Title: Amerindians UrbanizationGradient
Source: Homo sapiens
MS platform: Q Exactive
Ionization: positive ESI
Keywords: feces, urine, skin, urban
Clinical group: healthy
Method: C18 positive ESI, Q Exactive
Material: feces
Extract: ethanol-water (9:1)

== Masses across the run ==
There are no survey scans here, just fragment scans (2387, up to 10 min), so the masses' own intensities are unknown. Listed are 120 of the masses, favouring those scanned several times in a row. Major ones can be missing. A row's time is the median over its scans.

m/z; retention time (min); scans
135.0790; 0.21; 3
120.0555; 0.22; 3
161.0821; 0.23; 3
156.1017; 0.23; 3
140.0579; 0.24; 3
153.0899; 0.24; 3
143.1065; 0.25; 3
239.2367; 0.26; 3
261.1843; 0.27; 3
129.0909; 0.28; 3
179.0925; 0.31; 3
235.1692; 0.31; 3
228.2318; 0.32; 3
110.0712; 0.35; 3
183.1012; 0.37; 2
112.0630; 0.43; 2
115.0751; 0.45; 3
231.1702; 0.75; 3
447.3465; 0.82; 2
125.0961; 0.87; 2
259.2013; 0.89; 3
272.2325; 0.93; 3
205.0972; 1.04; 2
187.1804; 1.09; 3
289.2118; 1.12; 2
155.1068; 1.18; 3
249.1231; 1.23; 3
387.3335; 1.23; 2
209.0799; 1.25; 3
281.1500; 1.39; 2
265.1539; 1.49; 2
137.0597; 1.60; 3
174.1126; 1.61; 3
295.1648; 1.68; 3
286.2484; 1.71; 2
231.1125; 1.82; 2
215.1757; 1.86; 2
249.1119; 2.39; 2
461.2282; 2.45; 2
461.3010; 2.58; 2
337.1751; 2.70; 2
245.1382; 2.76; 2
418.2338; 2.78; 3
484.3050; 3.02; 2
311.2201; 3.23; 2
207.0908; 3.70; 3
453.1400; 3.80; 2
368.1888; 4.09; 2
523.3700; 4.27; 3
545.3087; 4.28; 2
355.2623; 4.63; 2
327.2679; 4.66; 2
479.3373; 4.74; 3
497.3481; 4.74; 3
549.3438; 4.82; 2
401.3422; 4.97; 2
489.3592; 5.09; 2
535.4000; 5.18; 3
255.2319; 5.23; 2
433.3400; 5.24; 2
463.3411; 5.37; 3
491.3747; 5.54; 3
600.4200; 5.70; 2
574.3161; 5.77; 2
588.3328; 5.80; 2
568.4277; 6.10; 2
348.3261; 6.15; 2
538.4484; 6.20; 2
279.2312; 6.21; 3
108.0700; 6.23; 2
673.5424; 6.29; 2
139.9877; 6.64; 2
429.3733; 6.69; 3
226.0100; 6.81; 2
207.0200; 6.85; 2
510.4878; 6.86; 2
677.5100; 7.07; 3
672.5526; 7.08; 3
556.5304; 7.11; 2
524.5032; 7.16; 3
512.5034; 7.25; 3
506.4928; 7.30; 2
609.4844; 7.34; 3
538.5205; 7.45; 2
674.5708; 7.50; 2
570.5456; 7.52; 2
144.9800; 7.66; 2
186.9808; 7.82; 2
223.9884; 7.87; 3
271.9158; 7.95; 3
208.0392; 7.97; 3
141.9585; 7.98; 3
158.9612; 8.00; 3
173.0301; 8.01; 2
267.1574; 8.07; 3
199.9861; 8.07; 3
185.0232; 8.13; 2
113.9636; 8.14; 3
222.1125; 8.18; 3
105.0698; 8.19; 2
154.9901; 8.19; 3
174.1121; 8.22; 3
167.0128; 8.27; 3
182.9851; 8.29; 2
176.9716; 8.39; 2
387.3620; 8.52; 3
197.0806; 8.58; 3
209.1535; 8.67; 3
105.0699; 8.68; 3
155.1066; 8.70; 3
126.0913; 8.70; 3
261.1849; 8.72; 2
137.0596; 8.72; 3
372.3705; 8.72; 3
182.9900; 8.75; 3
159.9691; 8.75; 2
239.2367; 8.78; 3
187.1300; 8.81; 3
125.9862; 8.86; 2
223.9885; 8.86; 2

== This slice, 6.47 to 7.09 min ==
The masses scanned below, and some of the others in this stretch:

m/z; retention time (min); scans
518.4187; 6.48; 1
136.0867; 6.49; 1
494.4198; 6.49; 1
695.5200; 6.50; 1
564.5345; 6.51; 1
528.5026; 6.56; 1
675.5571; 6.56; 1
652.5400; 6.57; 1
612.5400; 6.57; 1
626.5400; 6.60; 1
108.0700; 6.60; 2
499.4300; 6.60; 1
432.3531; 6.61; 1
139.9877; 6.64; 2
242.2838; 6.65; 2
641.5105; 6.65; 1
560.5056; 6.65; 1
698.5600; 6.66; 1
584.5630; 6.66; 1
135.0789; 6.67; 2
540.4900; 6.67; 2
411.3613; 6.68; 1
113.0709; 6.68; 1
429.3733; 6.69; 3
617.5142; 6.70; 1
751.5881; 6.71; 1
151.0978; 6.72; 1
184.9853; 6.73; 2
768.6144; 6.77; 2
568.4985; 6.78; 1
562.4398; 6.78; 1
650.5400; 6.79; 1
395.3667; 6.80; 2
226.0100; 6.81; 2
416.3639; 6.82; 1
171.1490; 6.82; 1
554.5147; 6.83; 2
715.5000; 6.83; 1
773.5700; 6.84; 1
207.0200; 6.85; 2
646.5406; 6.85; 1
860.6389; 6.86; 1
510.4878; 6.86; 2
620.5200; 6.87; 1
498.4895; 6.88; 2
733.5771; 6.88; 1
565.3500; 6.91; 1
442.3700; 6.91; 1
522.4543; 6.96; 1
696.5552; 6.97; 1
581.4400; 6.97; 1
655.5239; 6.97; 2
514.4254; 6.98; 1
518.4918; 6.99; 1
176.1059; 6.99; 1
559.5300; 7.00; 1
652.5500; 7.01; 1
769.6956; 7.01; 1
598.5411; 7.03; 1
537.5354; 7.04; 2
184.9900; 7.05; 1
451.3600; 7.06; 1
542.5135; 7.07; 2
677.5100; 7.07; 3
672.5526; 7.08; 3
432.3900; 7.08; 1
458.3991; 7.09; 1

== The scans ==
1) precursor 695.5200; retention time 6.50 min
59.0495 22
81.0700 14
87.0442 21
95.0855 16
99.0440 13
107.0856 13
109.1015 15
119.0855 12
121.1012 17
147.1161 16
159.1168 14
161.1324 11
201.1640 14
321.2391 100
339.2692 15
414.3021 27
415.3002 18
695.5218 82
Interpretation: [M+Na]+ of C42H72O6; probably CCCCCCCCC=CCCCCCCCC(=O)OC1CCC2(C)C(C1)CC(O)C1C2CC(O)C2(C)C(C(C)CCC(=O)O)CCC12 or a near isomer. Another ion of the same compound would help confirm this.
Peaks: 59.0495 C3H7O+ | 81.0700 C6H9+ | 87.0442 C4H7O2+ | 95.0855 C7H11+ | 99.0440 C5H7O2+ | 107.0856 C8H11+ | 109.1015 C8H13+ | 119.0855 C9H11+ | 147.1161 C11H15+ | 159.1168 C12H15+ | 161.1324 C12H17+ | 201.1640 C15H21+ | 321.2391 C18H34NaO3+ | 339.2692 C24H35O+ | 695.5218 C42H72NaO6+ (precursor)

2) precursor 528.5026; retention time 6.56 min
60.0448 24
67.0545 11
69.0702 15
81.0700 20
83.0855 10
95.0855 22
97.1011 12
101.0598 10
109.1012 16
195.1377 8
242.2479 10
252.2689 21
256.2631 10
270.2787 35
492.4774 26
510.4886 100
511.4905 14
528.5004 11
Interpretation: Probably Cer 32:0;O3, C32H65NO4, as [M+H]+.
Peaks: 60.0448 C2H6NO+ | 67.0545 C5H7+ | 69.0702 C5H9+ | 81.0700 C6H9+ | 83.0855 C6H11+ | 95.0855 C7H11+ | 97.1011 C7H13+ | 101.0598 C5H9O2+ | 109.1012 C8H13+ | 195.1377 C12H19O2+ | 242.2479 C15H32NO+ | 252.2689 C17H34N+ | 256.2631 C16H34NO+ | 270.2787 C17H36NO+ | 492.4774 C32H62NO2+ (2 H2O lost) | 510.4886 C32H64NO3+ (H2O lost) | 528.5004 C32H66NO4+ (precursor)

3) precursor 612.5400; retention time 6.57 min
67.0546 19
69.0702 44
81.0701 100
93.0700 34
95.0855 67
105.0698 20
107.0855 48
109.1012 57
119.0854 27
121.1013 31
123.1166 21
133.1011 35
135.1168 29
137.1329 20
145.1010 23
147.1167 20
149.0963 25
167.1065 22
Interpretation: Tentative composition C40H70NO3+.
Peaks: 67.0546 C5H7+ | 69.0702 C5H9+ | 81.0701 C6H9+ | 93.0700 C7H9+ | 95.0855 C7H11+ | 105.0698 C8H9+ | 107.0855 C8H11+ | 109.1012 C8H13+ | 119.0854 C9H11+ | 123.1166 C9H15+ | 133.1011 C10H13+ | 135.1168 C10H15+ | 137.1329 C10H17+ | 145.1010 C11H13+ | 147.1167 C11H15+ | 149.0963 C10H13O+ | 167.1065 C10H15O2+

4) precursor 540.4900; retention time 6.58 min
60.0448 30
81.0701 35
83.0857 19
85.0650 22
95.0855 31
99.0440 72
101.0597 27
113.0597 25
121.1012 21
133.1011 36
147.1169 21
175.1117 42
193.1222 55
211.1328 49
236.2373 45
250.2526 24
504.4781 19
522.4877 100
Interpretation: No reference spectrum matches. Formula: undetermined. Fragments with one fitting formula: 147.1169 C11H15+, 133.1011 C10H13+, 95.0855 C7H11+, 83.0857 C6H11+, 81.0701 C6H9+, 60.0448 C2H6NO+.

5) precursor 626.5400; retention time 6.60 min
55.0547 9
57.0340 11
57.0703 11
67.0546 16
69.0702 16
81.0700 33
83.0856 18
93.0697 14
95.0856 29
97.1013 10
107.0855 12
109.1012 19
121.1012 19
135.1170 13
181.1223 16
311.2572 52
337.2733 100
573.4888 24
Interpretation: Tentative composition C37H72NO6+.
Peaks: 55.0547 C4H7+ | 57.0340 C3H5O+ | 57.0703 C4H9+ | 67.0546 C5H7+ | 69.0702 C5H9+ | 81.0700 C6H9+ | 83.0856 C6H11+ | 93.0697 C7H9+ | 95.0856 C7H11+ | 97.1013 C7H13+ | 107.0855 C8H11+ | 109.1012 C8H13+ | 135.1170 C10H15+ | 181.1223 C11H17O2+ | 311.2572 C19H35O3+ | 337.2733 C21H37O3+ | 573.4888 C37H65O4+ (2 H2O + NH3 lost)

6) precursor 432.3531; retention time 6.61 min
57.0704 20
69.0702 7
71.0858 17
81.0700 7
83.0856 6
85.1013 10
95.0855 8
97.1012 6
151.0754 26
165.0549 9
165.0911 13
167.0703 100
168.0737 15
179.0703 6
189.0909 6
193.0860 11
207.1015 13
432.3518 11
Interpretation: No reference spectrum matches. Formula: undetermined. Fragments with one fitting formula: 97.1012 C7H13+, 95.0855 C7H11+, 85.1013 C6H13+, 83.0856 C6H11+, 81.0700 C6H9+, 71.0858 C5H11+, 69.0702 C5H9+, 57.0704 C4H9+.

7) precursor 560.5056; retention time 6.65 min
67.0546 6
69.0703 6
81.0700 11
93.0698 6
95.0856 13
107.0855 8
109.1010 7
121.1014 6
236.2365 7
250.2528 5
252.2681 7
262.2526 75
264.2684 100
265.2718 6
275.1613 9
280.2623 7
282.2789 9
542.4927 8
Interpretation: C36H66NO3+; most likely C36H65NO3 as [M+H]+. No structure assigned.
Peaks: 67.0546 C5H7+ | 69.0703 C5H9+ | 81.0700 C6H9+ | 93.0698 C7H9+ | 95.0856 C7H11+ | 107.0855 C8H11+ | 109.1010 C8H13+ | 236.2365 C16H30N+ | 250.2528 C17H32N+ | 252.2681 C17H34N+ | 262.2526 C18H32N+ | 264.2684 C18H34N+ | 280.2623 C18H34NO+ | 282.2789 C18H36NO+ | 542.4927 C36H64NO2+ (H2O lost)

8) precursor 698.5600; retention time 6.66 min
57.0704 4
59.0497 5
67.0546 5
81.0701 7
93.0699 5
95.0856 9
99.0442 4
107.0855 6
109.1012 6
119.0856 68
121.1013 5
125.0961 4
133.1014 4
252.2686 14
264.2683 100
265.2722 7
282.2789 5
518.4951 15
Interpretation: The fragments point to hexosylceramide: HexCer 18:1;O2/16:1, C40H75NO8, [M+H]+.
Peaks: 57.0704 C4H9+ | 59.0497 C3H7O+ | 67.0546 C5H7+ | 81.0701 C6H9+ | 93.0699 C7H9+ | 95.0856 C7H11+ | 99.0442 C5H7O2+ | 107.0855 C8H11+ | 109.1012 C8H13+ | 119.0856 C9H11+ | 125.0961 C8H13O+ | 133.1014 C10H13+ | 252.2686 C17H34N+ | 264.2683 C18H34N+ | 282.2789 C18H36NO+ | 518.4951 C34H64NO2+ (C6H12O6 lost)

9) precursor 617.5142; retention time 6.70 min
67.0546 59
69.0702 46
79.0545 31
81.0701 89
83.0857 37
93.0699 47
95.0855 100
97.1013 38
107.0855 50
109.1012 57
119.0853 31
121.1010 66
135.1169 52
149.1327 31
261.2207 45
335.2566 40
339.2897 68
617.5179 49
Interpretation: Tentative composition C39H69O5+.
Peaks: 67.0546 C5H7+ | 69.0702 C5H9+ | 79.0545 C6H7+ | 81.0701 C6H9+ | 83.0857 C6H11+ | 93.0699 C7H9+ | 95.0855 C7H11+ | 97.1013 C7H13+ | 107.0855 C8H11+ | 109.1012 C8H13+ | 119.0853 C9H11+ | 135.1169 C10H15+ | 149.1327 C11H17+ | 261.2207 C18H29O+ | 335.2566 C21H35O3+ | 339.2897 C21H39O3+ | 617.5179 C39H69O5+ (precursor)

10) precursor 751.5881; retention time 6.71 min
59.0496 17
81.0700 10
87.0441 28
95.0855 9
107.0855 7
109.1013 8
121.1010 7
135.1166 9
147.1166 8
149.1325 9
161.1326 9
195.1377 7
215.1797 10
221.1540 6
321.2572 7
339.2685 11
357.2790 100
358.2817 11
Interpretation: C48H79O6+; most likely C48H78O6 as [M+H]+. No structure assigned.
Ranked candidates for C48H78O6 [M+H]+: 0.12 CC(CCC(=O)O)C1CCC2C3CCC4CC(OC(=O)CCC(C)C5CCC6C7CC(O)C8CC(O)CCC8(C)C7CCC56C)CCC4(C)C3CCC12C | 0.09 CC(CCC(=O)OC1CCC2(C)C(CCC3C2CC(O)C2(C)C(C(C)CCC(=O)O)CCC32)C1)C1CCC2C3CCC4CC(O)CCC4(C)C3CCC12C | 0.08 CC(CCC(=O)O)C1CCC2C3CCC4CC(OC(=O)CCC(C)C5CCC6C7CCC8CC(O)CCC8(C)C7CC(O)C56C)CCC4(C)C3CCC12C | 0.06 CC(CCC(=O)OC1CCC2(C)C(C1)CC(O)C1C2CCC2(C)C(C(C)CCC(=O)O)CCC12)C1CCC2C3CCC4CC(O)CCC4(C)C3CCC12C (in silico) | 0.05 CC(CCC(=O)O)C1CCC2C3CCC4CC(OC(=O)CCC(C)C5CCC6C7C(O)CC8CC(O)CCC8(C)C7CCC56C)CCC4(C)C3CCC12C | 0.60 none of these
Peaks: 59.0496 C3H7O+ | 81.0700 C6H9+ | 87.0441 C4H7O2+ | 95.0855 C7H11+ | 107.0855 C8H11+ | 109.1013 C8H13+ | 135.1166 C10H15+ | 147.1166 C11H15+ | 149.1325 C11H17+ | 161.1326 C12H17+ | 195.1377 C12H19O2+ | 215.1797 C16H23+ | 221.1540 C14H21O2+ | 321.2572 C24H33+ | 339.2685 C24H35O+ | 357.2790 C24H37O2+

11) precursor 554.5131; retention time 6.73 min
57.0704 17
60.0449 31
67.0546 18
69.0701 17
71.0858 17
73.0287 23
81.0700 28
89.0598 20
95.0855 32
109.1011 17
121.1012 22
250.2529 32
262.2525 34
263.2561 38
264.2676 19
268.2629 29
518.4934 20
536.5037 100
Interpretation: C34H68NO4+; most likely C34H67NO4 as [M+H]+. No structure assigned.
Peaks: 57.0704 C4H9+ | 60.0449 C2H6NO+ | 67.0546 C5H7+ | 69.0701 C5H9+ | 71.0858 C5H11+ | 73.0287 C3H5O2+ | 81.0700 C6H9+ | 95.0855 C7H11+ | 109.1011 C8H13+ | 250.2529 C17H32N+ | 262.2525 C18H32N+ | 264.2676 C18H34N+ | 268.2629 C17H34NO+ | 518.4934 C34H64NO2+ (2 H2O lost) | 536.5037 C34H66NO3+ (H2O lost)

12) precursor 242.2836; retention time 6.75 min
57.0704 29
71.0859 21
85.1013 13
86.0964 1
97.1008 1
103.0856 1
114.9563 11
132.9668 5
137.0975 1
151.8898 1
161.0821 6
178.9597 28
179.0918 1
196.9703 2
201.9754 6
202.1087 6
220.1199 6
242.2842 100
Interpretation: Ion formula C16H36N+; adduct and structure open.

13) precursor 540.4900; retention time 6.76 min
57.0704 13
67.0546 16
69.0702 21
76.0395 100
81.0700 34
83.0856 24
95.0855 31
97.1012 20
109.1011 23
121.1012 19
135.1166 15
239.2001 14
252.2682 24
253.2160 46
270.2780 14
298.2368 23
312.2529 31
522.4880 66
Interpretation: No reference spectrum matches. Formula: undetermined. Fragments with one fitting formula: 135.1166 C10H15+, 109.1011 C8H13+, 97.1012 C7H13+, 95.0855 C7H11+, 83.0856 C6H11+, 81.0700 C6H9+, 76.0395 C2H6NO2+, 69.0702 C5H9+, 67.0546 C5H7+, 57.0704 C4H9+.

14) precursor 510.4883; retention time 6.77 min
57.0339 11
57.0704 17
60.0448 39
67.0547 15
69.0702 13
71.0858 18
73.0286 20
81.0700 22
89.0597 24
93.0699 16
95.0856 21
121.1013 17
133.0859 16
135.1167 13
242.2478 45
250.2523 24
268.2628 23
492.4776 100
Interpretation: C32H64NO3+; most likely C32H63NO3 as [M+H]+. No structure assigned. Likely class: Sphingolipids.
Peaks: 57.0339 C3H5O+ | 57.0704 C4H9+ | 60.0448 C2H6NO+ | 67.0547 C5H7+ | 69.0702 C5H9+ | 71.0858 C5H11+ | 73.0286 C3H5O2+ | 81.0700 C6H9+ | 93.0699 C7H9+ | 95.0856 C7H11+ | 135.1167 C10H15+ | 242.2478 C15H32NO+ | 250.2523 C17H32N+ | 268.2628 C17H34NO+ | 492.4776 C32H62NO2+ (H2O lost)

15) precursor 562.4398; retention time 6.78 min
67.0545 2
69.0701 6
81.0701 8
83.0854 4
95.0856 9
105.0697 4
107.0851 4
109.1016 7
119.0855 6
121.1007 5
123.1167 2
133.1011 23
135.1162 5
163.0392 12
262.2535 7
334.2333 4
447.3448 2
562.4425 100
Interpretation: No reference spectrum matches. Formula: undetermined. Fragments with one fitting formula: 135.1162 C10H15+, 133.1011 C10H13+, 123.1167 C9H15+, 119.0855 C9H11+, 109.1016 C8H13+, 107.0851 C8H11+, 105.0697 C8H9+, 95.0856 C7H11+, 83.0854 C6H11+, 81.0701 C6H9+, 69.0701 C5H9+, 67.0545 C5H7+.

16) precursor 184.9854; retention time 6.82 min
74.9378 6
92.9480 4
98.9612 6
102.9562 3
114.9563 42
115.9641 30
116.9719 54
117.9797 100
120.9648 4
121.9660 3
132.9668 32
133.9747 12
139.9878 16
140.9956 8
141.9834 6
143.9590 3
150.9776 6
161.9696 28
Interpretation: Reads as inorganic or metal-containing ion.

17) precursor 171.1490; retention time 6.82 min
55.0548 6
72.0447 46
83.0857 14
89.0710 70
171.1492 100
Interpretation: C9H19N2O+; most likely C9H18N2O as [M+H]+. No structure assigned.
Ranked candidates for C9H18N2O [M+H]+: 0.28 3-Cyclohexyl-1,1-dimethylurea, CN(C)C(=O)NC1CCCCC1 | 0.72 none of these
Peaks: 55.0548 C4H7+ (C5H12N2O lost) | 72.0447 C3H6NO+ (C6H13N lost) | 83.0857 C6H11+ (C3H8N2O lost) | 89.0710 C3H9N2O+ (C6H10 lost) | 171.1492 C9H19N2O+ (precursor)

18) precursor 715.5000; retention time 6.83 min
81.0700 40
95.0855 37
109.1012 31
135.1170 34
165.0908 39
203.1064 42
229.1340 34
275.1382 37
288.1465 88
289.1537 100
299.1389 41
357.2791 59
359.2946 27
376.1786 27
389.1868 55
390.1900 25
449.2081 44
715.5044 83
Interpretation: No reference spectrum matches. Formula: undetermined. Fragments with one fitting formula: 135.1170 C10H15+, 109.1012 C8H13+, 95.0855 C7H11+, 81.0700 C6H9+.

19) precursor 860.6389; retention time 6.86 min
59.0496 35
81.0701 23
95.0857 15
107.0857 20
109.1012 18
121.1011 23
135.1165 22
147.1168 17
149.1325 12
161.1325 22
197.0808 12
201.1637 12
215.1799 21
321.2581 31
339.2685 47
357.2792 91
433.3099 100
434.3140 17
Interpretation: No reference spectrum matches. Formula: undetermined. Fragments with one fitting formula: 161.1325 C12H17+, 149.1325 C11H17+, 147.1168 C11H15+, 135.1165 C10H15+, 109.1012 C8H13+, 107.0857 C8H11+, 95.0857 C7H11+, 81.0701 C6H9+, 59.0496 C3H7O+.

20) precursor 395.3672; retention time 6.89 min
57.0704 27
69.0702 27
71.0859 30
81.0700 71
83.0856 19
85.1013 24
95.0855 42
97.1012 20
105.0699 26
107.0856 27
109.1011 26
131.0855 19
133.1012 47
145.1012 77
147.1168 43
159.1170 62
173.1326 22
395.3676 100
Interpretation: C29H47+; most likely C29H50O2 as [M+H-2H2O]+. No structure assigned. Likely class: Steroids and steroid derivatives.
Peaks: 57.0704 C4H9+ | 69.0702 C5H9+ | 71.0859 C5H11+ | 81.0700 C6H9+ | 83.0856 C6H11+ | 85.1013 C6H13+ | 95.0855 C7H11+ | 97.1012 C7H13+ | 105.0699 C8H9+ | 107.0856 C8H11+ | 109.1011 C8H13+ | 131.0855 C10H11+ | 133.1012 C10H13+ | 145.1012 C11H13+ | 147.1168 C11H15+ | 159.1170 C12H15+ | 173.1326 C13H17+ | 395.3676 C29H47+ (precursor)

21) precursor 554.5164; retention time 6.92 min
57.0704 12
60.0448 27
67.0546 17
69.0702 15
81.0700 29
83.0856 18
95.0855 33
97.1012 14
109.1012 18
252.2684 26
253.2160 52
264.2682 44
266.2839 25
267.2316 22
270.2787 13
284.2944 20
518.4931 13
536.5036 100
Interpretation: Tentative composition C34H68NO4+. This scan alone may not settle the call.
Peaks: 57.0704 C4H9+ | 60.0448 C2H6NO+ | 67.0546 C5H7+ | 69.0702 C5H9+ | 81.0700 C6H9+ | 83.0856 C6H11+ | 95.0855 C7H11+ | 97.1012 C7H13+ | 109.1012 C8H13+ | 252.2684 C17H34N+ | 253.2160 C16H29O2+ | 264.2682 C18H34N+ | 266.2839 C18H36N+ | 267.2316 C17H31O2+ | 270.2787 C17H36NO+ | 284.2944 C18H38NO+ | 518.4931 C34H64NO2+ (2 H2O lost) | 536.5036 C34H66NO3+ (H2O lost)

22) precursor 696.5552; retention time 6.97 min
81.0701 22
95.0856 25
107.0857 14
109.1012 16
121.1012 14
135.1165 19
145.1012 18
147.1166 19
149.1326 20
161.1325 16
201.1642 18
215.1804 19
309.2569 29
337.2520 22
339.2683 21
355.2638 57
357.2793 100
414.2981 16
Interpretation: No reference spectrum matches. Formula candidates: C44H74NO5+ 0.45. Fragments with one fitting formula: 161.1325 C12H17+, 149.1326 C11H17+, 147.1166 C11H15+, 145.1012 C11H13+, 135.1165 C10H15+, 109.1012 C8H13+, 107.0857 C8H11+, 95.0856 C7H11+, 81.0701 C6H9+.

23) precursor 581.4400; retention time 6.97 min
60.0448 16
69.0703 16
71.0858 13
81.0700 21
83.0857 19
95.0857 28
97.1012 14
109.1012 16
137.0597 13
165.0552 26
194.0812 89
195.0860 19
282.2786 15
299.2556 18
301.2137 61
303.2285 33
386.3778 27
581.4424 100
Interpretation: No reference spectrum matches. Formula: undetermined. Fragments with one fitting formula: 109.1012 C8H13+, 97.1012 C7H13+, 95.0857 C7H11+, 83.0857 C6H11+, 81.0700 C6H9+, 71.0858 C5H11+, 69.0703 C5H9+, 60.0448 C2H6NO+.

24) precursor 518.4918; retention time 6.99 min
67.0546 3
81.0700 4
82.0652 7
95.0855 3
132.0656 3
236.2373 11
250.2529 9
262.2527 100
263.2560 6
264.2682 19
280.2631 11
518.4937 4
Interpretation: Tentatively the lipid Cer 34:2;O2 (C34H65NO3, [M+H-H2O]+).
Peaks: 82.0652 C5H8N+ | 236.2373 C16H30N+ | 250.2529 C17H32N+ | 262.2527 C18H32N+ | 264.2682 C18H34N+ | 280.2631 C18H34NO+ | 518.4937 C34H64NO2+ (precursor)

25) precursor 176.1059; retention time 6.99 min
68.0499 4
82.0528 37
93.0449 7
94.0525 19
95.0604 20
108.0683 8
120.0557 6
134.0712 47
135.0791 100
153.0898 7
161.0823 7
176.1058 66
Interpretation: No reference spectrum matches. Formula: undetermined.

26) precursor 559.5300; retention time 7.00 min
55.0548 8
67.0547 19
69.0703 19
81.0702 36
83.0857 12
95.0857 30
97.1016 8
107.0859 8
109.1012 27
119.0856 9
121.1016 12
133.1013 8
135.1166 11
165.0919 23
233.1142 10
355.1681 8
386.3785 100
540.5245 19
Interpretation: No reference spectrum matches. Formula: undetermined. Fragments with one fitting formula: 165.0919 C10H13O2+, 135.1166 C10H15+, 133.1013 C10H13+, 119.0856 C9H11+, 109.1012 C8H13+, 107.0859 C8H11+, 97.1016 C7H13+, 95.0857 C7H11+, 83.0857 C6H11+, 81.0702 C6H9+, 69.0703 C5H9+, 67.0547 C5H7+, 55.0548 C4H7+.

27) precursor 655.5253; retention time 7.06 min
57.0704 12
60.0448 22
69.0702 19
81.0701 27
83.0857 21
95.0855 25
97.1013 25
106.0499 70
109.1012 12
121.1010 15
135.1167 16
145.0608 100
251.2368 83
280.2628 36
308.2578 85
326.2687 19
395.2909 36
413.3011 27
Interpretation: C37H71N2O7+; most likely C37H70N2O7 as [M+H]+. No structure assigned.
Peaks: 57.0704 C4H9+ | 60.0448 C2H6NO+ | 69.0702 C5H9+ | 81.0701 C6H9+ | 83.0857 C6H11+ | 95.0855 C7H11+ | 97.1013 C7H13+ | 106.0499 C3H8NO3+ | 109.1012 C8H13+ | 135.1167 C10H15+ | 145.0608 C5H9N2O3+ | 251.2368 C17H31O+ | 280.2628 C18H34NO+ | 308.2578 C19H34NO2+ | 326.2687 C19H36NO3+ | 395.2909 C22H39N2O4+ | 413.3011 C22H41N2O5+

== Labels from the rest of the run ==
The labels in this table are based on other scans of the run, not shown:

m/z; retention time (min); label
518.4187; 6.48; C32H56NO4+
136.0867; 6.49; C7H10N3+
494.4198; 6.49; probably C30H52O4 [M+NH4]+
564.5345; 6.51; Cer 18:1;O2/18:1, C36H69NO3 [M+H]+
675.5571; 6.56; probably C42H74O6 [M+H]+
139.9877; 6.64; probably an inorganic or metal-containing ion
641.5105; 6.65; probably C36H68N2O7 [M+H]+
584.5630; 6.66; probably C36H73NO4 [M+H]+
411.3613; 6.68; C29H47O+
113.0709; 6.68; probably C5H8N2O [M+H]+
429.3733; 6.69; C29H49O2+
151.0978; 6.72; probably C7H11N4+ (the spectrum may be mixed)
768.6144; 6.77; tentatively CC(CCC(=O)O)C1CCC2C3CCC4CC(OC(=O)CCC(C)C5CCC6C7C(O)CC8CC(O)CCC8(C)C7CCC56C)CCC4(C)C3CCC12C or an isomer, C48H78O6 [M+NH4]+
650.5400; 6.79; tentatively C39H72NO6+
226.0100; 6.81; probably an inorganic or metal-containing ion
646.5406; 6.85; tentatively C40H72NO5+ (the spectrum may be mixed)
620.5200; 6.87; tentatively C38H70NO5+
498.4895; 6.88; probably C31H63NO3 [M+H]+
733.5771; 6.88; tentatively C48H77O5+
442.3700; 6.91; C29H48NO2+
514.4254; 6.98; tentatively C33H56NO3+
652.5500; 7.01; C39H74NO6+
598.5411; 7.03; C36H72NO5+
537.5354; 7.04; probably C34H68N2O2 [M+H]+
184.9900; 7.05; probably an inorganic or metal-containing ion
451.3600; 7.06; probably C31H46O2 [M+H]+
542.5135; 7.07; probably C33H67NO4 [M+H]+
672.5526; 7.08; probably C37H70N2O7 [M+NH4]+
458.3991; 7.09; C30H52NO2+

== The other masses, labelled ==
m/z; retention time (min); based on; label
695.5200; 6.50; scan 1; likely CCCCCCCCC=CCCCCCCCC(=O)OC1CCC2(C)C(C1)CC(O)C1C2CC(O)C2(C)C(C(C)CCC(=O)O)CCC12 or an isomer, C42H72O6 [M+Na]+
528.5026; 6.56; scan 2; likely Cer 32:0;O3, C32H65NO4 [M+H]+
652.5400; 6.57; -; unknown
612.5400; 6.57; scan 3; tentatively C40H70NO3+
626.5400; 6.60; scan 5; tentatively C37H72NO6+
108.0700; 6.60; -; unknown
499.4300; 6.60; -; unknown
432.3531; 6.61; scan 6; unknown
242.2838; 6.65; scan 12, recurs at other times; probably C16H36N+ (perhaps background, or a peak's tail)
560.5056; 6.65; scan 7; probably C36H65NO3 [M+H]+
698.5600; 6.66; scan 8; HexCer 18:1;O2/16:1, C40H75NO8 [M+H]+
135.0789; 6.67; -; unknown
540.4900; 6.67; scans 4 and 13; unknown
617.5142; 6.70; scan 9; tentatively C39H69O5+
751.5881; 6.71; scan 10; probably C48H78O6 [M+H]+
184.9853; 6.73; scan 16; probably an inorganic or metal-containing ion
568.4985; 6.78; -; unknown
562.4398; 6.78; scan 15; unknown
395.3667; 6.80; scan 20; probably C29H50O2 [M+H-2H2O]+
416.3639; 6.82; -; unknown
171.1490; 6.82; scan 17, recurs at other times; probably C9H18N2O [M+H]+ (perhaps background, or a peak's tail)
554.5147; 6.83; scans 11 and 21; probably C34H67NO4 [M+H]+
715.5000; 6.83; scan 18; unknown
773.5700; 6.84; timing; probably [M+Na]+ of the molecule that gives 768.6144 (C48H78O6)
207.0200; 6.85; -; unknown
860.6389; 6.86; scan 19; unknown
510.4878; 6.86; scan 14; probably C32H63NO3 [M+H]+
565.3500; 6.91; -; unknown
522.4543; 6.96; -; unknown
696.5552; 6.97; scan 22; unknown
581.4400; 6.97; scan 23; unknown
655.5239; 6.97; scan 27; probably C37H70N2O7 [M+H]+
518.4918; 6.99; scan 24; tentatively Cer 34:2;O2, C34H65NO3 [M+H-H2O]+
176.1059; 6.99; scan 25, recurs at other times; unknown (perhaps background, or a peak's tail)
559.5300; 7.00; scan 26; unknown
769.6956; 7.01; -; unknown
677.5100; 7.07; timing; probably [M+Na]+ of the molecule that gives 672.5526 (C37H70N2O7)
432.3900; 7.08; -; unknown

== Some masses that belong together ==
- At 6.77 min, 2 masses probably come from one molecule, tentatively CC(CCC(=O)O)C1CCC2C3CCC4CC(OC(=O)CCC(C)C5CCC6C7C(O)CC8CC(O)CCC8(C)C7CCC56C)CCC4(C)C3CCC12C or an isomer (C48H78O6): 768.6144 [M+NH4]+ and 773.5700 [M+Na]+.
- At 7.08 min, 2 masses probably come from one molecule, C37H70N2O7: 672.5526 [M+NH4]+ and 677.5100 [M+Na]+.